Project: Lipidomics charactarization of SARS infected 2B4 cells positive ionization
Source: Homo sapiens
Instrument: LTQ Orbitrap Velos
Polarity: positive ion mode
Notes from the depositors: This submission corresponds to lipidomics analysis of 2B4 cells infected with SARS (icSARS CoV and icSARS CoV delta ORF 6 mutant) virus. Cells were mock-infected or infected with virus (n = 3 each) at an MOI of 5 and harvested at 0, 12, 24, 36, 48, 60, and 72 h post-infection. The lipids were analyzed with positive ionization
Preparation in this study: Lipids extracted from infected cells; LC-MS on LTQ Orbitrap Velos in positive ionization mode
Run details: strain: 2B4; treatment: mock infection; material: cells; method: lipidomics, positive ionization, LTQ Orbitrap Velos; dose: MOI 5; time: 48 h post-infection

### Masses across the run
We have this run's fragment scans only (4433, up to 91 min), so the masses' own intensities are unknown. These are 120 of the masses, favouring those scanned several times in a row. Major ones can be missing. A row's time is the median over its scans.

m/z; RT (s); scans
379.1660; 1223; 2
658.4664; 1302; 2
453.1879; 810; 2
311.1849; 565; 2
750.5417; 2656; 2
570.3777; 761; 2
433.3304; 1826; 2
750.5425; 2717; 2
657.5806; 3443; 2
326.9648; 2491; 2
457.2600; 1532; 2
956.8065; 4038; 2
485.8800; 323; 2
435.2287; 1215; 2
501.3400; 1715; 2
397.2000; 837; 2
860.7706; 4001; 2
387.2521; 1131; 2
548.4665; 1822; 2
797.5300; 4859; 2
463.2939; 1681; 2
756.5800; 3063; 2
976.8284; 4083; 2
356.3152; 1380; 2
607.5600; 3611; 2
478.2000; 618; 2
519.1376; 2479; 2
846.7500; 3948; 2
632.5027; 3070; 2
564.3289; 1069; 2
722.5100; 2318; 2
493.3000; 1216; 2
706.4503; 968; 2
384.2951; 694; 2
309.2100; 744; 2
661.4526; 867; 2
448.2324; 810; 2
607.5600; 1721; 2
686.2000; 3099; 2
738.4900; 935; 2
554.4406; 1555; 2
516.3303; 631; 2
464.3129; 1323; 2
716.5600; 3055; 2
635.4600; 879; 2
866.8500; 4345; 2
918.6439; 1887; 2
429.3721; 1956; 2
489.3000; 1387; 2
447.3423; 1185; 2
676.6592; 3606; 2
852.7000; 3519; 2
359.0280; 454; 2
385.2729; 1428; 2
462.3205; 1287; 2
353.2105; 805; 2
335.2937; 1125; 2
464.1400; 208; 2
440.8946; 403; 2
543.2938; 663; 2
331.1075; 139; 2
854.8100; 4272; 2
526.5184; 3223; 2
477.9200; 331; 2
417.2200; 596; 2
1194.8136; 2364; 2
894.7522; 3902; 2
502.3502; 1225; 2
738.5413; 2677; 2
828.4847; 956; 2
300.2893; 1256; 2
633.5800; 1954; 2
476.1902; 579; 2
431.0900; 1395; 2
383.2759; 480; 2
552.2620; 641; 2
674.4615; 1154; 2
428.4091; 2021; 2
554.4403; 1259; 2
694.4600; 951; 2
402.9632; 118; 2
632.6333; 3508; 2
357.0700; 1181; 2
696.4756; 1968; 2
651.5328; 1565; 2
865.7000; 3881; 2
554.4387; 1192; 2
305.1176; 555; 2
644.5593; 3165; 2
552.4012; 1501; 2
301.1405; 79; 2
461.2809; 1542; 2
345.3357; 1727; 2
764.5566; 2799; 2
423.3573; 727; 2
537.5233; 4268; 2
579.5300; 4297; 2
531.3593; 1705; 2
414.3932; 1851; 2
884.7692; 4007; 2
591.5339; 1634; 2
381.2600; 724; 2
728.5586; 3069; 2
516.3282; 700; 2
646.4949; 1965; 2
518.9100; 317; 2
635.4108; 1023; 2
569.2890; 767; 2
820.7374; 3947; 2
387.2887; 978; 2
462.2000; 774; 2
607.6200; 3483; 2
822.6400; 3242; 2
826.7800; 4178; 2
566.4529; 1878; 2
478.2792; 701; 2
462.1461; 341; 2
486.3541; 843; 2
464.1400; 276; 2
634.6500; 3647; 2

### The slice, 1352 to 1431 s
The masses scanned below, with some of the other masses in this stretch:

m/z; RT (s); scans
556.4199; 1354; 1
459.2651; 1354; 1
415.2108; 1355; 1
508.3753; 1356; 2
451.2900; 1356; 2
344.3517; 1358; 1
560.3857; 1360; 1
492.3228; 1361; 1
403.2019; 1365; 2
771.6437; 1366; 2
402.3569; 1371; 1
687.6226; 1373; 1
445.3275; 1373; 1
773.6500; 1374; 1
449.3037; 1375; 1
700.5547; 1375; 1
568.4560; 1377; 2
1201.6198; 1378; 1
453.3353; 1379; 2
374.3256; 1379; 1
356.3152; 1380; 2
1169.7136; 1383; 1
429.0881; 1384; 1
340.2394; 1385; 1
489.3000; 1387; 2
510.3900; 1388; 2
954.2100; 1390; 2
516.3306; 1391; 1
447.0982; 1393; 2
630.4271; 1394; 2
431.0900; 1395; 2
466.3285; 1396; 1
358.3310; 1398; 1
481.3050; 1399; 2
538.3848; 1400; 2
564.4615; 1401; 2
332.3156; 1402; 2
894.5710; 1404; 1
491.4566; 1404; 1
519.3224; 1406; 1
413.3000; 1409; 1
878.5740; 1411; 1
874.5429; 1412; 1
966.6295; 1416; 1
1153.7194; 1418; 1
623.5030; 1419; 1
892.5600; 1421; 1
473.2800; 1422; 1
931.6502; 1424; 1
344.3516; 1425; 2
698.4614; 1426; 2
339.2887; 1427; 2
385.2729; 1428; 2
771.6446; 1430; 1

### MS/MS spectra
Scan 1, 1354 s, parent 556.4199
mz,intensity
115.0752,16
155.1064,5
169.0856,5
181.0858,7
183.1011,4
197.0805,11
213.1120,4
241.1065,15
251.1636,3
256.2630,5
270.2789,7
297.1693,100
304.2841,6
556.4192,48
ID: Fragments: 297.1693 C16H25O5+, 241.1065 C12H17O5+, 197.0805 C10H13O4+, 115.0752 C6H11O2+. Ion formula probably C31H58NO7+. (p = 0.64)

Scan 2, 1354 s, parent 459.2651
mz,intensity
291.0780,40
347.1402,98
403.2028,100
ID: Mass differences fit C4H8 to 403.2028. Peaks explained: 403.2028 C23H32O4P+, 347.1402 C19H24O4P+, 291.0780 C15H16O4P+. Ion formula probably C27H40O4P+. (p = 0.54)

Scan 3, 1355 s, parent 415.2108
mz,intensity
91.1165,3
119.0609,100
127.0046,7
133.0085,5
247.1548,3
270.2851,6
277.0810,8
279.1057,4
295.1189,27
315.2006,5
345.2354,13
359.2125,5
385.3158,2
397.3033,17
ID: Ion formula probably C24H31O6+. A better scan would help confirm this. Some main peaks are unassigned, so the spectrum may be mixed.

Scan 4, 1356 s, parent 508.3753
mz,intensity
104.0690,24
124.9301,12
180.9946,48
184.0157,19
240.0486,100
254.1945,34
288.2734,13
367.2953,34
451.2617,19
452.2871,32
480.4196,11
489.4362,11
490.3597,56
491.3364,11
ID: Ion formula probably C26H55NO6P+.

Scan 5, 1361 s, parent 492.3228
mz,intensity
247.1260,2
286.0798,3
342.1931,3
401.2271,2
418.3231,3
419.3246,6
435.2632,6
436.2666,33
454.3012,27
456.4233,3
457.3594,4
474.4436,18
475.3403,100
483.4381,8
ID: Ion formula probably C28H47NO4P+. This ion alone may not settle the call. Some main peaks are unassigned, so the spectrum may be mixed.

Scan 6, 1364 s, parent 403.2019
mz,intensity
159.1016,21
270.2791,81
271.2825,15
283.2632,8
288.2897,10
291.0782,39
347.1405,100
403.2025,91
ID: Mass differences fit C4H8 to 347.1405. Assigned ions: 347.1405 C19H24O4P+, 291.0782 C15H16O4P+. Tentatively Cc1cc2c(c(C(C)(C)C)c1)OP(=O)(O)Oc1c(cc(C)cc1C(C)(C)C)C2 (C23H31O4P, [M+H]+). (p = 0.56).
Ranked candidates for C23H31O4P [M+H]+: Cc1cc2c(c(C(C)(C)C)c1)OP(=O)(O)Oc1c(cc(C)cc1C(C)(C)C)C2 (0.56); none of these (0.44)

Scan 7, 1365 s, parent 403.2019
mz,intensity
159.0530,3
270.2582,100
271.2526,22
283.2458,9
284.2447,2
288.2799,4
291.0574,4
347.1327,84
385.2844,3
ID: Ion formula probably C23H32O4P+. A better scan would help confirm this. Some main peaks are unassigned, so the spectrum may be mixed.

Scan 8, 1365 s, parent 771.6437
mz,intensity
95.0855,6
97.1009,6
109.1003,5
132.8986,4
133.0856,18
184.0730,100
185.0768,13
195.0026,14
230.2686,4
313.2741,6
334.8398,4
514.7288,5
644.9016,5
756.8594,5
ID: Fragments with one fitting formula: 133.0856 C6H13O3+, 97.1009 C7H13+, 95.0855 C7H11+. Commonly read as 133.0856 (polyethylene glycol unit), though other structures fit.

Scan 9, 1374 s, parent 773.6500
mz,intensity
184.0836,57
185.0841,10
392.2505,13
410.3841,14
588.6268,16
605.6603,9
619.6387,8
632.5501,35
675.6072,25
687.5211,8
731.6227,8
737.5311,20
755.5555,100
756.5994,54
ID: Composition C44H90N2O6P+; not identified further. A better scan would help confirm this.

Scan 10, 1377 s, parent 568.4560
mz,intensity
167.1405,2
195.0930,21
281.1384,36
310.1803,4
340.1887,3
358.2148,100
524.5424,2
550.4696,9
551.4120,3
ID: Formula candidates: C33H62NO6+, score 0.16.

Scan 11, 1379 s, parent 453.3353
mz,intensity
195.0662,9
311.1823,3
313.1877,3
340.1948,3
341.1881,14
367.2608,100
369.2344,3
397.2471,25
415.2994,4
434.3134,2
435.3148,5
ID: Composition C30H45O3+; not identified further. A better scan would help confirm this.

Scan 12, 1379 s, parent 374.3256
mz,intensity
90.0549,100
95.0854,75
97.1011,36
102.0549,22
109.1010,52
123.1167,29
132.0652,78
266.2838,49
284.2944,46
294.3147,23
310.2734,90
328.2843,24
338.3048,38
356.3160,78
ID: Mass differences fit H2O to 356.3160, 2 H2O to 338.3048, C2H6O to 328.2843. Assigned ions: 356.3160 C21H42NO3+, 310.2734 C19H36NO2+, 132.0652 C5H10NO3+, 109.1010 C8H13+, 95.0854 C7H11+, 90.0549 C3H8NO2+. Probably Cer 21:0;O3, C21H43NO4, as [M+H]+. (p = 0.85)

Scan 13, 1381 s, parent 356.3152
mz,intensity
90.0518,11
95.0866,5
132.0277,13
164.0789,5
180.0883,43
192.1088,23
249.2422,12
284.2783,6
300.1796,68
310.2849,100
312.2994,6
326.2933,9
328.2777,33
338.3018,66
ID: Elutes with scan 12, and together they fit one molecule, C21H43NO4, as [M+H]+ there and [M+H-H2O]+ here. The ion is then C21H42NO3+.

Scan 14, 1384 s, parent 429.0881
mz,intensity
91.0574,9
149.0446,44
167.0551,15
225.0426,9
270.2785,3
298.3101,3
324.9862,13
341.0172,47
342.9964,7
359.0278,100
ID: Likely siloxane background ion. (p = 0.95)

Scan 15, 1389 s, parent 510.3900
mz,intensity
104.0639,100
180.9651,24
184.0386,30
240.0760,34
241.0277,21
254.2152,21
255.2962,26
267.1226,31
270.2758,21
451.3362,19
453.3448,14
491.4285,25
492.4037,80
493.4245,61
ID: Ion formula probably C26H57NO6P+.

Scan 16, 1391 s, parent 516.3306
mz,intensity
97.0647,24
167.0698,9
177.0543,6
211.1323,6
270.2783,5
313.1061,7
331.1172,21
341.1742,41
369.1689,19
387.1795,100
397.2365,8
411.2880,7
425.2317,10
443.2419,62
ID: Fragment formulas: 443.2419 C26H35O6+, 387.1795 C22H27O6+, 341.1742 C21H25O4+, 331.1172 C18H19O6+, 167.0698 C9H11O3+, 97.0647 C6H9O+. Likely formula C30H42O6 ([M+NH4]+, ion C30H46NO6+). (p = 0.81)

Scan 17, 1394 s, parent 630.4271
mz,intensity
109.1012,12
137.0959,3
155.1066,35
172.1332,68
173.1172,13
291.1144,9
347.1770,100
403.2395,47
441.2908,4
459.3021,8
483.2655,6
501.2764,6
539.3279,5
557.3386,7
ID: Fragment formulas: 403.2395 C24H36O3P+, 347.1770 C20H28O3P+, 172.1332 C9H18NO2+, 155.1066 C9H15O2+. Ion formula probably C37H61NO5P+. (p = 0.66)

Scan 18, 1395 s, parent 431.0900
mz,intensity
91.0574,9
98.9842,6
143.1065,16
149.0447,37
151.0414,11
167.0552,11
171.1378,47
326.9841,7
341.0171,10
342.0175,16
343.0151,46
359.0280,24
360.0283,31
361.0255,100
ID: Formula candidates: C20H19N2O7S+, score 0.66. If right, neutral C20H18N2O7S, [M+H]+. Under C20H19N2O7S+: assigned product ions: 167.0552 C5H11O6+, 149.0447 C5H9O5+.

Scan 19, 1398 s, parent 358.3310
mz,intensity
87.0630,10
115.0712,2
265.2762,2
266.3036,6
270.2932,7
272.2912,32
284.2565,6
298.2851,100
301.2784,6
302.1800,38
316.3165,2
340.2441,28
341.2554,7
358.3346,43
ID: Ion formula probably C21H44NO3+.

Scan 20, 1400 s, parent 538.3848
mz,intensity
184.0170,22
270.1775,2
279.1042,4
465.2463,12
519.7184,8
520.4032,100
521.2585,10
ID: Composition C27H57NO7P+; not identified further. A better scan would help confirm this. Some main peaks are unassigned, so the spectrum may be mixed.

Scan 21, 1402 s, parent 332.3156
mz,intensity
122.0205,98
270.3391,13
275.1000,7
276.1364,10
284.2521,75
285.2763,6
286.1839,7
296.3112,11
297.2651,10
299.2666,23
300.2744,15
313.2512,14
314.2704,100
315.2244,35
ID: Ion formula probably C19H42NO3+. A better scan would help confirm this. Some main peaks are unassigned, so the spectrum may be mixed.

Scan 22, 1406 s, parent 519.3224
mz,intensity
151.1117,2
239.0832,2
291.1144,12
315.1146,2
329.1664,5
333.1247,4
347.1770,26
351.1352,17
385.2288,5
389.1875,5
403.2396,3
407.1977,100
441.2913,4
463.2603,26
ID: Mass differences fit C4H8 to 463.2603. Formula candidates: C30H48O5P+, score 0.34.

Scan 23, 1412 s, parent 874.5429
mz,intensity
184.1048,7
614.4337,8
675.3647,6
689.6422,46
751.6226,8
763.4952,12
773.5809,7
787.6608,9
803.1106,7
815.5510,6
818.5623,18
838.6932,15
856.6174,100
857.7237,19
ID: Ion formula probably C45H81NO13P+. This ion alone may not settle the call. Some main peaks are unassigned, so the spectrum may be mixed.

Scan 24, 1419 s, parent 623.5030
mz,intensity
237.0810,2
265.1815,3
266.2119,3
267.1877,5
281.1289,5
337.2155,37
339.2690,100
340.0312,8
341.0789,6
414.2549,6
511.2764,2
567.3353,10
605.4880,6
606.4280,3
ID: Likely formula C41H68O5 ([M+H-H2O]+, ion C41H67O4+). A better scan would help confirm this. (p = 0.87)

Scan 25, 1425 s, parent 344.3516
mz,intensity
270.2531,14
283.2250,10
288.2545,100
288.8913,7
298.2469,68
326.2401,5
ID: Composition C21H46NO2+; not identified further. A better scan would help confirm this. Some main peaks are unassigned, so the spectrum may be mixed.

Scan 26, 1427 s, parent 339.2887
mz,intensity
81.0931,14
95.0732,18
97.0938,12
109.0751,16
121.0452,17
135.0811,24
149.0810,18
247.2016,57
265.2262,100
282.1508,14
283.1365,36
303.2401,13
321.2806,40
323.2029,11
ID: Composition C21H39O3+; not identified further. A better scan would help confirm this. Some main peaks are unassigned, so the spectrum may be mixed.

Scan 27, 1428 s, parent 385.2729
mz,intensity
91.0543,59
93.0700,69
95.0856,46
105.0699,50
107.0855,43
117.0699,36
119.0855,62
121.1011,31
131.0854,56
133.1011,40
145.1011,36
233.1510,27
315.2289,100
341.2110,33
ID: Fragment formulas: 119.0855 C9H11+, 93.0700 C7H9+, 91.0543 C7H7+. Composition C25H37O3+; not identified further. (p = 0.94)

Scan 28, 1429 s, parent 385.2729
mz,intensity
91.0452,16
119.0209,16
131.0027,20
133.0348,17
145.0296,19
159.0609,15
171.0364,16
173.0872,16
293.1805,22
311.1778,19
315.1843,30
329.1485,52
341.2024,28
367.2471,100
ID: Composition C25H37O3+; not identified further. A better scan would help confirm this. Some main peaks are unassigned, so the spectrum may be mixed.

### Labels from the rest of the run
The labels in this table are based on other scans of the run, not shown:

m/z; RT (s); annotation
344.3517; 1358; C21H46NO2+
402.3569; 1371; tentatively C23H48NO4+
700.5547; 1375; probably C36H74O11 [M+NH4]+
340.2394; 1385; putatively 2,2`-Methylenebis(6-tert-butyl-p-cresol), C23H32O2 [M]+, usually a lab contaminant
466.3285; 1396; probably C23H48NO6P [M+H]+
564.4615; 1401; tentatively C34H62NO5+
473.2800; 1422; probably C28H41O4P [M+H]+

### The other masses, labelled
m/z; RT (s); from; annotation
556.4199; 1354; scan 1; tentatively C31H58NO7+
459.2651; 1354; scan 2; tentatively C27H40O4P+
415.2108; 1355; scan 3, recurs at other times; tentatively C24H31O6+ (the spectrum may be mixed) (perhaps background, or a peak's tail)
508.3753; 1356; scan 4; tentatively C26H55NO6P+
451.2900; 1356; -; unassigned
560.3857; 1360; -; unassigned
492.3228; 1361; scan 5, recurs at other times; tentatively C28H47NO4P+ (the spectrum may be mixed) (perhaps background, or a peak's tail)
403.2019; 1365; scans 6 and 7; tentatively Cc1cc2c(c(C(C)(C)C)c1)OP(=O)(O)Oc1c(cc(C)cc1C(C)(C)C)C2, C23H31O4P [M+H]+
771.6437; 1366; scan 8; unassigned
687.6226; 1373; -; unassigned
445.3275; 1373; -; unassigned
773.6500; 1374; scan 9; probably C44H90N2O6P+
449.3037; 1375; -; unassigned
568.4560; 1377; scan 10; unassigned
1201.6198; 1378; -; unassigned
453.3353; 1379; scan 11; probably C30H45O3+
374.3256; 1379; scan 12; likely Cer 21:0;O3, C21H43NO4 [M+H]+
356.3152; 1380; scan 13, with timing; probably [M+H-H2O]+ of the molecule that gives 374.3256 (likely Cer 21:0;O3)
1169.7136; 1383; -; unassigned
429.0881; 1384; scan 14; probably a siloxane background ion
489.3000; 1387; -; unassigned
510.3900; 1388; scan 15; tentatively C26H57NO6P+
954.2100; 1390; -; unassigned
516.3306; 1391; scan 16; probably C30H42O6 [M+NH4]+
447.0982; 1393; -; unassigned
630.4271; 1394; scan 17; tentatively C37H61NO5P+
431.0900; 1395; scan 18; unassigned
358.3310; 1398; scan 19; tentatively C21H44NO3+
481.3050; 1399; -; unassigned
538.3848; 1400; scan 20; probably C27H57NO7P+ (the spectrum may be mixed)
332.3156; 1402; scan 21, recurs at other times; tentatively C19H42NO3+ (the spectrum may be mixed) (perhaps background, or a peak's tail)
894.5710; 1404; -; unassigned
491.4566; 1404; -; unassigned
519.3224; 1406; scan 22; unassigned
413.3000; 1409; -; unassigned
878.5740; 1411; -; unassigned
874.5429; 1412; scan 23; tentatively C45H81NO13P+ (the spectrum may be mixed)
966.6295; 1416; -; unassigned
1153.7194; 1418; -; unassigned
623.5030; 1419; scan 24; probably C41H68O5 [M+H-H2O]+
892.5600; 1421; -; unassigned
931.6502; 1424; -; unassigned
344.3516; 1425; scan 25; probably C21H46NO2+ (the spectrum may be mixed)
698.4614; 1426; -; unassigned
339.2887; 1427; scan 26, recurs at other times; probably C21H39O3+ (the spectrum may be mixed) (perhaps background, or a peak's tail)
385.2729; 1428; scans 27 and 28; C25H37O3+
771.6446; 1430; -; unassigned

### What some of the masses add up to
- At 1379 s, 2 masses probably come from one molecule, likely Cer 21:0;O3 (C21H43NO4): 374.3256 [M+H]+ and 356.3152 [M+H-H2O]+.